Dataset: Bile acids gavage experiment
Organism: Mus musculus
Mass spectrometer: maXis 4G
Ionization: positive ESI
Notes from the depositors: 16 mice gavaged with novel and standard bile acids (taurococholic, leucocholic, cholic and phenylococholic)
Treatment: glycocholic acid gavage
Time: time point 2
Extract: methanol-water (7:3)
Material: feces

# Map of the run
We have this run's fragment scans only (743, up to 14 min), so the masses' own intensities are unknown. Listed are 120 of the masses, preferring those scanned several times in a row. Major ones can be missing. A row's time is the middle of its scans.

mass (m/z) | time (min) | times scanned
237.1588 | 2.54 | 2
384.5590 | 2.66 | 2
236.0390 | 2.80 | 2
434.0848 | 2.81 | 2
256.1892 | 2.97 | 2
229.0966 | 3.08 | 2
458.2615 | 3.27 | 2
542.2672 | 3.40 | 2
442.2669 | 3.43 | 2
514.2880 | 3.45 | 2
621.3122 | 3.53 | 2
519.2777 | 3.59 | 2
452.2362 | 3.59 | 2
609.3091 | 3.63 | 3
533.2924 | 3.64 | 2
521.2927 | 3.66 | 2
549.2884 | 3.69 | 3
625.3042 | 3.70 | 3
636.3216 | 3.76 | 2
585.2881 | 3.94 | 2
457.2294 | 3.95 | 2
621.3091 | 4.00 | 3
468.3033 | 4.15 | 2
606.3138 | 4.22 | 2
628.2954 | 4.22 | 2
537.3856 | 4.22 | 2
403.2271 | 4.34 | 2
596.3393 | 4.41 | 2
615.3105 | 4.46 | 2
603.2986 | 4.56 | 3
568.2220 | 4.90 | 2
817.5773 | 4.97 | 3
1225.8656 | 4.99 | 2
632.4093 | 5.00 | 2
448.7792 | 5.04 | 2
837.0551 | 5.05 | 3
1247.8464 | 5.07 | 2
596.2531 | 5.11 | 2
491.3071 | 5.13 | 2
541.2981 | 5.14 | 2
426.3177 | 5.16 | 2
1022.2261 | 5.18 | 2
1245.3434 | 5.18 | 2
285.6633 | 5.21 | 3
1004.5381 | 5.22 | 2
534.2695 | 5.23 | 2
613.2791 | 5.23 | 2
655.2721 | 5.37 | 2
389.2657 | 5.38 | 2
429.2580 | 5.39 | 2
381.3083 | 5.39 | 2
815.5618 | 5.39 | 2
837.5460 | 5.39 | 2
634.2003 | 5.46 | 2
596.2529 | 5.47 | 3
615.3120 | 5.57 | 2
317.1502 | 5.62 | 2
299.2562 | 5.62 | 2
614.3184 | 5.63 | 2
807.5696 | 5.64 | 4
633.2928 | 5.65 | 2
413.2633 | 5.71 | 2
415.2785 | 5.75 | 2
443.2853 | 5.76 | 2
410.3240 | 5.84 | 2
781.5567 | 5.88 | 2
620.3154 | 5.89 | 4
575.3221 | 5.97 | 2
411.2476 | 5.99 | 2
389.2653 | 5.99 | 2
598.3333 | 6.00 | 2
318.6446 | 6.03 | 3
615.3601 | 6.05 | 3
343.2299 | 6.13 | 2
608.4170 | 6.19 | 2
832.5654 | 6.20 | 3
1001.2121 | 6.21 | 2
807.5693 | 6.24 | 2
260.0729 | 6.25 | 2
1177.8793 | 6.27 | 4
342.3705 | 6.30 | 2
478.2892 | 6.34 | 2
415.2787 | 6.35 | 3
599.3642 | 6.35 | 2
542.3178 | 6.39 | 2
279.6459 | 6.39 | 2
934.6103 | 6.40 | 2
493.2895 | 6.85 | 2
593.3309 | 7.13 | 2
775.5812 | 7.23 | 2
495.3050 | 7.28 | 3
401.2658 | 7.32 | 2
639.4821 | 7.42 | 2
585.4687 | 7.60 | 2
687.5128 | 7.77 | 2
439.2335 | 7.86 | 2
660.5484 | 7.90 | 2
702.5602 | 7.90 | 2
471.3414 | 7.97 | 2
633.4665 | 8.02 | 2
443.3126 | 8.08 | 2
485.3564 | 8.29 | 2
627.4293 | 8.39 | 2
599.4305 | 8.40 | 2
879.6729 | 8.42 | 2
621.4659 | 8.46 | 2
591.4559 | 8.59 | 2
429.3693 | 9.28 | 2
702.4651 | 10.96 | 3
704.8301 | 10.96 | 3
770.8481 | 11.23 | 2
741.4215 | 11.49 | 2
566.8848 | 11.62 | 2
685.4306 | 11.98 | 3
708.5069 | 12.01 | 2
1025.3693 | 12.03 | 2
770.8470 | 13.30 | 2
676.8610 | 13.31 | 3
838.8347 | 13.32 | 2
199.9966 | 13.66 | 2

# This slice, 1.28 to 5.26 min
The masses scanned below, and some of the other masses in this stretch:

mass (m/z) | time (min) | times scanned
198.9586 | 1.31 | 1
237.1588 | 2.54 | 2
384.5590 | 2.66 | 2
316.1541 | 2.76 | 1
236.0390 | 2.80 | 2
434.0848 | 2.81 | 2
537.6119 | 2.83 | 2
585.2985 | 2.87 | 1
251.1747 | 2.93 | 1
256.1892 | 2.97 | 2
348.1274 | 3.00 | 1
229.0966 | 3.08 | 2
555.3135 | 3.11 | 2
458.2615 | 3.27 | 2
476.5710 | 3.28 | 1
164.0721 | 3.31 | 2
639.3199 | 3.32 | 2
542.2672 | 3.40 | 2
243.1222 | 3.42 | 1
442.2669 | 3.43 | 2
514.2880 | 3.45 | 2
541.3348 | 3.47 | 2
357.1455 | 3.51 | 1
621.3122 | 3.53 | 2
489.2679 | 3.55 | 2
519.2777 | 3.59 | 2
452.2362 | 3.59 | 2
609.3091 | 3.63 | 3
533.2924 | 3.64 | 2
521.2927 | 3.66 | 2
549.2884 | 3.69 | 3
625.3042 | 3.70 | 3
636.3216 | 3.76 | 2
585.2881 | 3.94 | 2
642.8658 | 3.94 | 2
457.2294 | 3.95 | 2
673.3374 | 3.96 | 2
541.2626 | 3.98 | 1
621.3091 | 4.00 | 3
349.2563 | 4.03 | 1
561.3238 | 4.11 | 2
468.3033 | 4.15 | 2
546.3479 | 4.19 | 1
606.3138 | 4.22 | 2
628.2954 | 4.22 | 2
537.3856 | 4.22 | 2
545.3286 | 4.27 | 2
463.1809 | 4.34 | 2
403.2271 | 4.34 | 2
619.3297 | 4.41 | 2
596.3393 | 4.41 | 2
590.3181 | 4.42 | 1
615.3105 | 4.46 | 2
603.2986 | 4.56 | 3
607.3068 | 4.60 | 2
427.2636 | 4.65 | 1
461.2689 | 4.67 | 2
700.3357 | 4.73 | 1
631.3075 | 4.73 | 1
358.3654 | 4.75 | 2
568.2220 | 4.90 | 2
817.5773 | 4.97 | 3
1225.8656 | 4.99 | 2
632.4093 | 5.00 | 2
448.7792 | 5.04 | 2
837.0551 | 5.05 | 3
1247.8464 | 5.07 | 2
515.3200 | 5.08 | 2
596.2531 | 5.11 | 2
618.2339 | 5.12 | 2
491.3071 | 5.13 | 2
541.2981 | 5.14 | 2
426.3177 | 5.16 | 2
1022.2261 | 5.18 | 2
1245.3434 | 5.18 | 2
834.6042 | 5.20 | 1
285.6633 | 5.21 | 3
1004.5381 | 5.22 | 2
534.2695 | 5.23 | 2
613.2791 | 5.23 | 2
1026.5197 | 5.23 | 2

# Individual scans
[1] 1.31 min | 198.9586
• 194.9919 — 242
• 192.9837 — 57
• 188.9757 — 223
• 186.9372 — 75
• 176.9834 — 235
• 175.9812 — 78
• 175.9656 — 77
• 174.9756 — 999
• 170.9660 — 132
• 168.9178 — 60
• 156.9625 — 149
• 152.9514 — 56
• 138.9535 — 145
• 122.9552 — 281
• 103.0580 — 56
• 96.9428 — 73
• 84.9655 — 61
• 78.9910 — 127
Likely inorganic or metal-containing ion.

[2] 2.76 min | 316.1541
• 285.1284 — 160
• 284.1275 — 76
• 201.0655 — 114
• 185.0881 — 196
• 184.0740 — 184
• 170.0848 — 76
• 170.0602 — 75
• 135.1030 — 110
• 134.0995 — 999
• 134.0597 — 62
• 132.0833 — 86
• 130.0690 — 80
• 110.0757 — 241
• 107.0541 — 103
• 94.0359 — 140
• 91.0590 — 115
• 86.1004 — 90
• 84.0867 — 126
Best ion formula, uncertain: C18H22NO4+. This scan alone may not settle the call. Much of the strong signal is not assigned to this ion.

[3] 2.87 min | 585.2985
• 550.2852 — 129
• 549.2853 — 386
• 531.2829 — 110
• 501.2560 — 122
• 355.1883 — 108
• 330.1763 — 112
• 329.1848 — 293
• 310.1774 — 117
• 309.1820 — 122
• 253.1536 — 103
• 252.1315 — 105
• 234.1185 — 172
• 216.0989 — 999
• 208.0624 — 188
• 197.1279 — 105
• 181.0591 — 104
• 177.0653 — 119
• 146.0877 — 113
Candidate ion formulas, none certain: C28H45N2O11+ 0.26; C32H40F3N4O3+ 0.09. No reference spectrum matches.

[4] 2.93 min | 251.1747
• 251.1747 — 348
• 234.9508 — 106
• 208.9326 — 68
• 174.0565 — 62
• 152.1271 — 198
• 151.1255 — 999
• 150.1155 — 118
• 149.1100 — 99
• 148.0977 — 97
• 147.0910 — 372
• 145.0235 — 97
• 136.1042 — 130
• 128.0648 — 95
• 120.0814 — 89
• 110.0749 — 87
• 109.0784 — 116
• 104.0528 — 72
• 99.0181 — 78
Best ion formula, uncertain: C14H23N2O2+. Much of the strong signal is not assigned to this ion.

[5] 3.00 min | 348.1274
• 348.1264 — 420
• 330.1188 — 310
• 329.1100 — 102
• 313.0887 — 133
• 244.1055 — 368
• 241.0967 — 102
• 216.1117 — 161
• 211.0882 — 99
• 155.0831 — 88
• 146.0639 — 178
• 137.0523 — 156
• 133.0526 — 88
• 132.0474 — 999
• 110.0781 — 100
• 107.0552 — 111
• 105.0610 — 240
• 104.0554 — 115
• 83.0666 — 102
Neutral losses: H2O to 330.1188. No confident formula. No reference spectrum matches.

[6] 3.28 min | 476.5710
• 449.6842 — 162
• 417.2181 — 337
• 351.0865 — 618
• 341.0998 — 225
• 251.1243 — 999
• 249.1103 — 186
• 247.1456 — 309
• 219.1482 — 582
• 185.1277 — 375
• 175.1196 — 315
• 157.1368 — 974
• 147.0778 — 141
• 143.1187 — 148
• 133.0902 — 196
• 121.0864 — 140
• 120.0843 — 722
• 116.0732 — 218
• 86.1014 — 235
Low-mass fragments fit 143.1187 C7H15N2O+. No confident formula. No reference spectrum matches.

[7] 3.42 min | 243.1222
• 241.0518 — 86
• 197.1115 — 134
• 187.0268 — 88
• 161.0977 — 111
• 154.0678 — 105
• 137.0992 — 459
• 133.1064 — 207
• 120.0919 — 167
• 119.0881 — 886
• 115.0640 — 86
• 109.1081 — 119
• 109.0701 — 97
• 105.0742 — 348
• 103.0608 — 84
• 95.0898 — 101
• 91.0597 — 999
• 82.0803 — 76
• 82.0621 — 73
Best ion formula, uncertain: C12H19O5+. This scan alone may not settle the call. Much of the strong signal is not assigned to this ion.

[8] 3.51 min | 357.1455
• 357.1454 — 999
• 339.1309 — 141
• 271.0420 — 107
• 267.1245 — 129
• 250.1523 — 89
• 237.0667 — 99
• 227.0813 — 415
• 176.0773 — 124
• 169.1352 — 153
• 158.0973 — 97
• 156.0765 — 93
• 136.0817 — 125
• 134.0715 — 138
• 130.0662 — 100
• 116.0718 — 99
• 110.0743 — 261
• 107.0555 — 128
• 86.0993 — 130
Low-mass fragments fit 158.0973 C11H12N+, 130.0662 C9H8N+, 116.0718 C5H10NO2+. Often a marker: 130.0662 (indole methylene); isomers are possible. No confident formula. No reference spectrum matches.

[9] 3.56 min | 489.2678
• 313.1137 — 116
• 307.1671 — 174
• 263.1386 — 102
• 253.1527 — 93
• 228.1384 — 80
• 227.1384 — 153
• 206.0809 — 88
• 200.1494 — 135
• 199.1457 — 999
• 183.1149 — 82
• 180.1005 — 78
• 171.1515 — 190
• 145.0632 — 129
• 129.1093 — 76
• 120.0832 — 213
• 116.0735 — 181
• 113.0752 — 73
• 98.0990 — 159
No confident formula. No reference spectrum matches.

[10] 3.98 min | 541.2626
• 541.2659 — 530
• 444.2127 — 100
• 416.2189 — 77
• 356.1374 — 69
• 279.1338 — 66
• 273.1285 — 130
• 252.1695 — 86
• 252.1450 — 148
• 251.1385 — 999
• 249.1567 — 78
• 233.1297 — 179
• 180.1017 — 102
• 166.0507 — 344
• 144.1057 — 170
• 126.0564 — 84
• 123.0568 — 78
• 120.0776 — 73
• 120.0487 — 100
Low-mass fragments fit 126.0564 C6H8NO2+. No confident formula. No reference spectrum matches.

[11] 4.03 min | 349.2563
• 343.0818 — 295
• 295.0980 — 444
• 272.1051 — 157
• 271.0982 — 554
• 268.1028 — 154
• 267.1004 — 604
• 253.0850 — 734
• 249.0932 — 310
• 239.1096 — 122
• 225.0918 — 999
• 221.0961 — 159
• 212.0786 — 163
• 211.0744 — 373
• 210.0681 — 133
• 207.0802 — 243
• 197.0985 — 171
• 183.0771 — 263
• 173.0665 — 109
No confident formula. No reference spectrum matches.

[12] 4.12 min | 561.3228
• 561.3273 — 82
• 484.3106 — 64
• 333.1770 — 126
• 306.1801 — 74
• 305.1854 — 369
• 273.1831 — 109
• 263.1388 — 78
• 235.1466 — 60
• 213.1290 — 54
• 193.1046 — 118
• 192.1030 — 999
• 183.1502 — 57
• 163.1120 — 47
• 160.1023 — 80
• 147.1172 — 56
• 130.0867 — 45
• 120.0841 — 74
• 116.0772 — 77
Likely formula C29H44N4O7 ([M+H]+, ion C29H45N4O7+). This scan alone may not settle the call.
Peak assignments:
  130.0867: C6H12NO2+
  147.1172: C11H15+
  163.1120: C11H15O+
  183.1502: C10H19N2O+
  192.1030: C11H14NO2+
  213.1290: C15H17O+
  263.1388: C14H19N2O3+
  273.1831: C13H25N2O4+
  305.1854: C17H25N2O3+
  306.1801: C16H24N3O3+
  333.1770: C13H25N4O6+
  561.3273: C29H45N4O7+ (precursor)

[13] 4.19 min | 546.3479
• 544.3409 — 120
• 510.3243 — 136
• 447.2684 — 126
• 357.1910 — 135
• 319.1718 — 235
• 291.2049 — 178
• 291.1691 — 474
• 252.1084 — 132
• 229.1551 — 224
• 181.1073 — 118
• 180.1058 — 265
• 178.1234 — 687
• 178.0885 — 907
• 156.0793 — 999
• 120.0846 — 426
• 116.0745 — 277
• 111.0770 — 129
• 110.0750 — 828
The ion is C30H48N3O6+. This scan alone may not settle the call.

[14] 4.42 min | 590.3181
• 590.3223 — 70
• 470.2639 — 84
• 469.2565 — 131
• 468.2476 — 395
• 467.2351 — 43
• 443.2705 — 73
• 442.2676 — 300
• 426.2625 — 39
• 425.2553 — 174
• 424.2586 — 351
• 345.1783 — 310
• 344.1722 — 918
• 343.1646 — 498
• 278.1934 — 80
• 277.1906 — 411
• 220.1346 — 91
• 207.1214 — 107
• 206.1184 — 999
Best ion formula, uncertain: C34H44N3O6+.
Candidates for C34H43N3O6 [M+H]+, with the chance of each:
  O=C(CCc1ccc(O)cc1)NCCCCN(CCCNC(=O)CCc1ccc(O)cc1)C(=O)CCc1ccc(O)cc1 (in silico), p=14%
  none of these, p=86%
Peak assignments:
  206.1184: C12H16NO2+
  220.1346: C13H18NO2+
  277.1906: C16H25N2O2+
  343.1646: C19H23N2O4+
  344.1722: C19H24N2O4+•
  424.2586: C25H34N3O3+
  442.2676: C25H36N3O4+
  468.2476: C26H34N3O5+
  469.2565: C28H37O6+
  470.2639: C26H36N3O5+
  590.3223: C34H44N3O6+ (precursor)

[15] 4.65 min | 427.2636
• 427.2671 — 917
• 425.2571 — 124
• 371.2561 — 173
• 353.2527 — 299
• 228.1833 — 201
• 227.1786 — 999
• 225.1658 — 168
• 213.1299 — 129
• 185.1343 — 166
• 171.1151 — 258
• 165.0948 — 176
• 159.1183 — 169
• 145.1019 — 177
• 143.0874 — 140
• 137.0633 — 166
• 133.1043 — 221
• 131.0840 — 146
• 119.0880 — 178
A weak lead: MG 18:1;O3, C21H40O7, [M+Na]+. This ion alone may not settle the call.
Peak assignments:
  145.1019: C11H13+
  159.1183: C12H15+
  225.1658: C17H21+
  353.2527: C17H37O7+ loss of C4H3Na
  427.2671: C21H40NaO7+ (precursor)

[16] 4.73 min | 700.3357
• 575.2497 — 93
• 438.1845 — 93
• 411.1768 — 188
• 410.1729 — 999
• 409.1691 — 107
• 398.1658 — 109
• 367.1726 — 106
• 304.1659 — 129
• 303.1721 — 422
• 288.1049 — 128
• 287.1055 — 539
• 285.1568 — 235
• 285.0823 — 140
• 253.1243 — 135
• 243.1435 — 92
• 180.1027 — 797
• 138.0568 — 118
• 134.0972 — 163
Best ion formula, uncertain: C35H50N5O8S+.
Candidates for C35H49N5O8S [M+H]+, with the chance of each:
  CCC1=C(C)C(Cc2[nH]c(Cc3[nH]c(CC4NC(=O)C(C)=C4CC)c(C)c3CCC(=O)O)c(CCC(=O)NCCS(=O)(=O)O)c2C)NC1=O (in silico), p=11%
  none of these, p=89%
Peak assignments:
  134.0972: C9H12N+
  180.1027: C10H14NO2+
  243.1435: C13H23O2S+
  288.1049: C16H18NO2S+
  304.1659: C16H22N3O3+

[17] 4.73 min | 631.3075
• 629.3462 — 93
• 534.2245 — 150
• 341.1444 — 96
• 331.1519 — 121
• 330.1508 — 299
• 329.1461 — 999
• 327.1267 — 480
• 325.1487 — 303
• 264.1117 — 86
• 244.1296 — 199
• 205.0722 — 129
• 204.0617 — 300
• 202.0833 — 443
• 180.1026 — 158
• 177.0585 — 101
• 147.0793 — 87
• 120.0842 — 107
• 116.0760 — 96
Likely formula C33H44N4O7 ([M+Na]+, ion C33H44N4NaO7+). Likely class: Tetrapyrroles and derivatives. This ion alone may not settle the call.
Peak assignments:
  180.1026: C10H14NO2+
  204.0617: C6H10N3O5+

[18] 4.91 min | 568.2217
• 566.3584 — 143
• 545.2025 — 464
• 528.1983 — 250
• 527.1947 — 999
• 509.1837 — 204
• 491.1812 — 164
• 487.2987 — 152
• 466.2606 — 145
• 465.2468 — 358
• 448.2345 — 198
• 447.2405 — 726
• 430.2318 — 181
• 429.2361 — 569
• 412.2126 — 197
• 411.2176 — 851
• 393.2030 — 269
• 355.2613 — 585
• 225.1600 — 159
No confident formula. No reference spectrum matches.

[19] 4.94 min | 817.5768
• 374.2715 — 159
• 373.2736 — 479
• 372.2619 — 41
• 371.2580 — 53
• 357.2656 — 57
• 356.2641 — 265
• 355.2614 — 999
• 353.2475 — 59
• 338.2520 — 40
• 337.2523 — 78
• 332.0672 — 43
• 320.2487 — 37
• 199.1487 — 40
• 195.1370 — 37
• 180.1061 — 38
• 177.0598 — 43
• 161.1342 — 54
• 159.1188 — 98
The ion is C48H81O10+. Likely class: Steroids and steroid derivatives.
Peak assignments:
  337.2523: C24H33O+
  353.2475: C24H33O2+
  355.2614: C24H35O2+
  371.2580: C24H35O3+
  373.2736: C24H37O3+

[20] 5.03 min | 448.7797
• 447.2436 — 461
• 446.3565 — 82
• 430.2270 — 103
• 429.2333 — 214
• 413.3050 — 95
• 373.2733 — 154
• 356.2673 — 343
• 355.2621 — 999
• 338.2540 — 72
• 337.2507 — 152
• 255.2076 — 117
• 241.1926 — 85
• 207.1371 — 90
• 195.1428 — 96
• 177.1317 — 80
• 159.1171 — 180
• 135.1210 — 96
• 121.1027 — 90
Low-mass fragments fit 159.1171 C12H15+. No confident formula. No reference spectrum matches.

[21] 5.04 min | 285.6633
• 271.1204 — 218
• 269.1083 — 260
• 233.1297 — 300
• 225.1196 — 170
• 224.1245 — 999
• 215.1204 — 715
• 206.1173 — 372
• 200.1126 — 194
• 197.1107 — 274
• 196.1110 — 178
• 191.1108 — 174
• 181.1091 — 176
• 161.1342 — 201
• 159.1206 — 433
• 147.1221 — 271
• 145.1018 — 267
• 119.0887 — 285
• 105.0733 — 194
No confident formula. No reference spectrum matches.

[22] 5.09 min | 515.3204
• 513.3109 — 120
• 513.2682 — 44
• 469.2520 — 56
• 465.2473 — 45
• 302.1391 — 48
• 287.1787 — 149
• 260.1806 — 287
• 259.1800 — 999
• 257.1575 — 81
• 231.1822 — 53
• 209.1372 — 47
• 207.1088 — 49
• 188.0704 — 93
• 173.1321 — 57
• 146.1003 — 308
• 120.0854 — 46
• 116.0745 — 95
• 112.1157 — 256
Best ion formula, uncertain: C28H43N4O5+.

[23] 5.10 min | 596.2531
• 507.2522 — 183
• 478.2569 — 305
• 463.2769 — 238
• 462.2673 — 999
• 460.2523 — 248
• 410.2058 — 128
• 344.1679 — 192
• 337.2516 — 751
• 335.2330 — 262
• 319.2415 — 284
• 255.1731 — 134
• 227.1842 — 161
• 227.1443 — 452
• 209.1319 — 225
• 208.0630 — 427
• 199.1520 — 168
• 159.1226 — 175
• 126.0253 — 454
Likely formula C26H45NO10S2 ([M+H]+, ion C26H46NO10S2+). Likely class: Steroids and steroid derivatives.
Candidates for C26H45NO10S2 [M+H]+, with the chance of each:
  3-Sulfocholyltaurine, CC(CCC(=O)NCCS(=O)(=O)O)C1CCC2C3C(O)CC4CC(OS(=O)(=O)O)CCC4(C)C3CC(O)C12C, p=22%
  CC(CCC(=O)NCCS(=O)(=O)O)C1CCC2C3C(OS(=O)(=O)O)CC4CC(O)CCC4(C)C3CC(O)C12C, p=9%
  CC(CCC(=O)NCCS(=O)(=O)O)C1CCC2C3C(OS(=O)(=O)O)C(O)C4CC(O)CCC4(C)C3CCC12C, p=4%
  none of these, p=65%
Peak assignments:
  199.1520: C12H23S+
  208.0630: C7H14NO4S+
  209.1319: C16H17+
  227.1443: C16H19O+
  227.1842: C14H27S+
  255.1731: C18H23O+
  319.2415: C24H31+
  337.2516: C24H33O+
  462.2673: C22H40NO9+
  507.2522: C23H41NO9S+•

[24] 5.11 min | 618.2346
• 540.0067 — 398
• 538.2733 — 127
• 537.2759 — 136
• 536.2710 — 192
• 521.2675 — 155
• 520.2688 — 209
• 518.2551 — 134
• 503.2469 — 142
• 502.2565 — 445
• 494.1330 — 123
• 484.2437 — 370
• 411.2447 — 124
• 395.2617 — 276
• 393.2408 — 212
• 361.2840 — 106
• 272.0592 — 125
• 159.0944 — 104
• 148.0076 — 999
Appears at about the same time as scan 23, and the two masses fit one molecule, C26H45NO10S2, as [M+H]+ there and [M+Na]+ here. Tentatively 3-Sulfocholyltaurine, CC(CCC(=O)NCCS(=O)(=O)O)C1CCC2C3C(O)CC4CC(OS(=O)(=O)O)CCC4(C)C3CC(O)C12C or a related isomer (C26H45NO10S2, [M+Na]+). Likely class: Steroids and steroid derivatives.
Candidates for C26H45NO10S2 [M+Na]+, with the chance of each:
  3-Sulfocholyltaurine, CC(CCC(=O)NCCS(=O)(=O)O)C1CCC2C3C(O)CC4CC(OS(=O)(=O)O)CCC4(C)C3CC(O)C12C, p=14%
  CC(CCC(=O)NCCS(=O)(=O)O)C1C(O)CC2C3C(O)CC4CC(OS(=O)(=O)O)CCC4(C)C3CCC21C (in silico), p=8%
  CC(CCC(=O)NCCS(=O)(=O)O)C1CCC2C3C(OS(=O)(=O)O)CC4CC(O)CCC4(C)C3CC(O)C12C, p=5%
  none of these, p=73%
Peak assignments:
  148.0076: C4H6NO3S+
  272.0592: C11H14NO5S+
  484.2437: C21H42NO7S2+
  520.2688: C26H43NNaO6S+ loss of H2O4S
  537.2759: C25H45O10S+ loss of CNNaS
  538.2733: C26H43NaO10+•

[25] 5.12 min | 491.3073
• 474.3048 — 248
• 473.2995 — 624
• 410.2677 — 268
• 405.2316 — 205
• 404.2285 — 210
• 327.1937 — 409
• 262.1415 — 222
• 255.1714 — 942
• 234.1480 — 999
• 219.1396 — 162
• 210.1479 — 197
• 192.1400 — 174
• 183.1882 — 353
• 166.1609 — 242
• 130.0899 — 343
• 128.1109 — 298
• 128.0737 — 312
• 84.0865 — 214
The ion is C27H43N2O6+. This scan alone may not settle the call.
Peak assignments:
  192.1400: C12H18NO+
  210.1479: C12H20NO2+
  219.1396: C14H19O2+
  234.1480: C14H20NO2+
  255.1714: C13H23N2O3+
  404.2285: C22H32N2O5+•
  405.2316: C26H31NO3+•
  410.2677: C26H36NO3+
  473.2995: C27H41N2O5+ loss of H2O

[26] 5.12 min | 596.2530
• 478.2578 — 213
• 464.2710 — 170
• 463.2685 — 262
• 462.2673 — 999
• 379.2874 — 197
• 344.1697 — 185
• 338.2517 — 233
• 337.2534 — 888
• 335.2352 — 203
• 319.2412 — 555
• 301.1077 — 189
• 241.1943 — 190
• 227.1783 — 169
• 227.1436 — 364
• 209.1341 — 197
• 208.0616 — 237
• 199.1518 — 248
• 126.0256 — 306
Appears at about the same time as scan 24, and together they fit one molecule, C26H45NO10S2, as [M+Na]+ there and [M+H]+ here. Tentatively 3-Sulfocholyltaurine, CC(CCC(=O)NCCS(=O)(=O)O)C1CCC2C3C(O)CC4CC(OS(=O)(=O)O)CCC4(C)C3CC(O)C12C or a related isomer (C26H45NO10S2, [M+H]+). Likely class: Steroids and steroid derivatives.
Candidates for C26H45NO10S2 [M+H]+, with the chance of each:
  3-Sulfocholyltaurine, CC(CCC(=O)NCCS(=O)(=O)O)C1CCC2C3C(O)CC4CC(OS(=O)(=O)O)CCC4(C)C3CC(O)C12C, p=40%
  CC(CCC(=O)NCCS(=O)(=O)O)C1CCC2C3C(O)CC4CC(O)CCC4(C)C3CC(OS(=O)(=O)O)C12C (in silico), p=6%
  CC(CCC(=O)NCCS(=O)(=O)O)C1CCC2C3C(OS(=O)(=O)O)CC4CC(O)CCC4(C)C3CC(O)C12C, p=5%
  none of these, p=49%
Peak assignments:
  199.1518: C12H23S+
  208.0616: C10H10NO4+
  209.1341: C16H17+
  227.1436: C16H19O+
  227.1783: C17H23+
  241.1943: C18H25+
  319.2412: C24H31+
  335.2352: C24H31O+
  337.2534: C24H33O+
  462.2673: C22H40NO9+

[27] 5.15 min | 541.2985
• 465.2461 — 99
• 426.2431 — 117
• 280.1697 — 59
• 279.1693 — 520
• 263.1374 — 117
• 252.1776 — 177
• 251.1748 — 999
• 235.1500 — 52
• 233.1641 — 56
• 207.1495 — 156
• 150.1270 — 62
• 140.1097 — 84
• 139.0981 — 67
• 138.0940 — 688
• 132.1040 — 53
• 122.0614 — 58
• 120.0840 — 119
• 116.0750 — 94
Likely formula C29H40N4O6 ([M+H]+, ion C29H41N4O6+).
Peak assignments:
  122.0614: C7H8NO+
  150.1270: C10H16N+
  207.1495: C12H19N2O+
  233.1641: C14H21N2O+
  235.1500: C18H19+
  251.1748: C14H23N2O2+
  279.1693: C15H23N2O3+

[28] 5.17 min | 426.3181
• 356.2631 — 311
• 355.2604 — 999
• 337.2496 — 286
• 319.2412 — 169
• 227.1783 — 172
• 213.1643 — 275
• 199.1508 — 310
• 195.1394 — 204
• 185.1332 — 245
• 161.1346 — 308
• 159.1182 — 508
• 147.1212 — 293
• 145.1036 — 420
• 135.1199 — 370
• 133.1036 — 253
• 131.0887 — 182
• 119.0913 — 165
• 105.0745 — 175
The ion is C24H44NO5+. This scan alone may not settle the call. Much of the strong signal is not assigned to this ion.

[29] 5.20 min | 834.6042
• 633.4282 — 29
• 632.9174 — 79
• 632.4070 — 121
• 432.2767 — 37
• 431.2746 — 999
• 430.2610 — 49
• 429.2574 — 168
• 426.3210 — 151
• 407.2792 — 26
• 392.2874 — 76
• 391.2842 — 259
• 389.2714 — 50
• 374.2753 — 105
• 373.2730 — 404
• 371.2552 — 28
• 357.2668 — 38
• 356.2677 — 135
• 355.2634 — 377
The ion is C48H84NO10+. Likely class: Steroids and steroid derivatives.
Peak assignments:
  355.2634: C24H35O2+
  373.2730: C24H37O3+
  391.2842: C24H39O4+
  426.3210: C24H44NO5+
  429.2574: C33H33+
  431.2746: C33H35+

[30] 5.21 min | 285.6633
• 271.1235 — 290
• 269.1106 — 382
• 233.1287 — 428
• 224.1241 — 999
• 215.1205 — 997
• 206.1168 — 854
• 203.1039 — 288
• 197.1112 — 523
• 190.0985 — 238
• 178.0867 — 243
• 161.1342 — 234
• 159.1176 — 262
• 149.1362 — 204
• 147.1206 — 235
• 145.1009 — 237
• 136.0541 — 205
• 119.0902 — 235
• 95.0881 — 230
No confident formula. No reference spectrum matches.

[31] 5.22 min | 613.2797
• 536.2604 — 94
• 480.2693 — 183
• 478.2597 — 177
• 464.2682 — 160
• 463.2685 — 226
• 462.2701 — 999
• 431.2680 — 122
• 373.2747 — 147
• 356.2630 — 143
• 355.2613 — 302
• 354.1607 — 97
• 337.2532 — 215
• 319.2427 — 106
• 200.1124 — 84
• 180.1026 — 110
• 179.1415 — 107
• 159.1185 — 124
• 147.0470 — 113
Best ion formula, uncertain: C26H49N2O10S2+.
Candidates for C26H45NO10S2 [M+NH4]+, with the chance of each:
  3-Sulfocholyltaurine, CC(CCC(=O)NCCS(=O)(=O)O)C1CCC2C3C(O)CC4CC(OS(=O)(=O)O)CCC4(C)C3CC(O)C12C, p=20%
  none of these, p=80%
Peak assignments:
  147.0470: C6H11O2S+
  180.1026: C10H14NO2+
  354.1607: C14H28NO7S+
  373.2747: C24H37O3+

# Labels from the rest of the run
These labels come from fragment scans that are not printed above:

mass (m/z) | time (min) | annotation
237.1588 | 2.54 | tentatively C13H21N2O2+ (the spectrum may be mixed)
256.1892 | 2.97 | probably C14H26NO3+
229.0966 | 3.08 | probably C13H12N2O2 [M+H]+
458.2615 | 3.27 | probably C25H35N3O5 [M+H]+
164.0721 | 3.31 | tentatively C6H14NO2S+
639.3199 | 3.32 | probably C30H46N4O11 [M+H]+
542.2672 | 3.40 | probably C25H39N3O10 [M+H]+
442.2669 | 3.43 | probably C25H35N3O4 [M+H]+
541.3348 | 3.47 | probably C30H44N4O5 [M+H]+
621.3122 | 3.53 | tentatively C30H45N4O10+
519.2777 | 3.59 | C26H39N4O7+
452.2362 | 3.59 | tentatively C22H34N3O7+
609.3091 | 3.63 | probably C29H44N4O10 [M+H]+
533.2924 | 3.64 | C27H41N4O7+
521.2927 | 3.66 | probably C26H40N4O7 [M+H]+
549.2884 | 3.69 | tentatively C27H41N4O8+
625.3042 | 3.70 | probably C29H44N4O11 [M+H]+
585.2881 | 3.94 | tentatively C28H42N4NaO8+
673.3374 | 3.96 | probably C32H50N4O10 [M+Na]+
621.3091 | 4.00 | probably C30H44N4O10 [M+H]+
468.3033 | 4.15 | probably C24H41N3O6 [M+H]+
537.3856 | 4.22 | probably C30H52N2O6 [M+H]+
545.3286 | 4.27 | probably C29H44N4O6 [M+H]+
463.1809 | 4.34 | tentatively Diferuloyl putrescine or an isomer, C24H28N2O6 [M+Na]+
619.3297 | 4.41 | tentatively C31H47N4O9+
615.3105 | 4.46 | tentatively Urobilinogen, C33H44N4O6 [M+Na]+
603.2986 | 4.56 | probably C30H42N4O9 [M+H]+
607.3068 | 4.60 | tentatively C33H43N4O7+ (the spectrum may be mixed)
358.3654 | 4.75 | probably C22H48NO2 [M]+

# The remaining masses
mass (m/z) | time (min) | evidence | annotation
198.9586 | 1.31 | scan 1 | probably an inorganic or metal-containing ion
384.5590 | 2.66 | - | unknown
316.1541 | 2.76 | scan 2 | tentatively C18H22NO4+ (the spectrum may be mixed)
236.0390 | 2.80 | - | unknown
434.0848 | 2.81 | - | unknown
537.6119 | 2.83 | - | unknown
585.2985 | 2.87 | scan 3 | unknown
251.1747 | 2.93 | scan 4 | tentatively C14H23N2O2+ (the spectrum may be mixed)
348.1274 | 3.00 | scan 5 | unknown
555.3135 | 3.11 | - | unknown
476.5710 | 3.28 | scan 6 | unknown
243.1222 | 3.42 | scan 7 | tentatively C12H19O5+ (the spectrum may be mixed)
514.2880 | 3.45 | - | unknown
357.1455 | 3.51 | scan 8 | unknown
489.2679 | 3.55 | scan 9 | unknown
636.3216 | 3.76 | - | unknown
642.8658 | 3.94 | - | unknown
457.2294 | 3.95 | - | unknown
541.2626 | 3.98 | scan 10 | unknown
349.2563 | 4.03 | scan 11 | unknown
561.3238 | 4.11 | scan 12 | probably C29H44N4O7 [M+H]+
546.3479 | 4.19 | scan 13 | probably C30H48N3O6+
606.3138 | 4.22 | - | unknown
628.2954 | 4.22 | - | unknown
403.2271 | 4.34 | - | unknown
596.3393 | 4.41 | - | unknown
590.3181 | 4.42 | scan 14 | tentatively C34H44N3O6+
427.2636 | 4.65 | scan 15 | tentatively MG 18:1;O3, C21H40O7 [M+Na]+
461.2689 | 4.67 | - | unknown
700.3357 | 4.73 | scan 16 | tentatively C35H50N5O8S+
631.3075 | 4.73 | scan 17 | probably C33H44N4O7 [M+Na]+
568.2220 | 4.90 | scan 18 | unknown
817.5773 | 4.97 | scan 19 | C48H81O10+
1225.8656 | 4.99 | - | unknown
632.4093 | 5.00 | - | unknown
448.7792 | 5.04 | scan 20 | unknown
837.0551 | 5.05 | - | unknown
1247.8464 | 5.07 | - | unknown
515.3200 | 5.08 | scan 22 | tentatively C28H43N4O5+
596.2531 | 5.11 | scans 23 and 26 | tentatively 3-Sulfocholyltaurine or an isomer, C26H45NO10S2 [M+H]+
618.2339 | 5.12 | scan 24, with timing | probably [M+Na]+ of the molecule that gives 596.2531 (tentatively 3-Sulfocholyltaurine or an isomer)
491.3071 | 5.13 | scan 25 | probably C27H43N2O6+
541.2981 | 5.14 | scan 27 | probably C29H40N4O6 [M+H]+
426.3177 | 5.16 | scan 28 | probably C24H44NO5+ (the spectrum may be mixed)
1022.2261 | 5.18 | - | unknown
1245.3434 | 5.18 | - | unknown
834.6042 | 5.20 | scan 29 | C48H84NO10+
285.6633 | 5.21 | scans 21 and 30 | unknown
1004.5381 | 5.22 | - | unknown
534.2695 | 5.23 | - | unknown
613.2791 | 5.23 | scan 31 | tentatively C26H49N2O10S2+
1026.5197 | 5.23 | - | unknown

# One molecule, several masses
- At 5.11 min, 2 masses probably come from one molecule, tentatively 3-Sulfocholyltaurine or an isomer (C26H45NO10S2): 596.2531 [M+H]+ and 618.2339 [M+Na]+.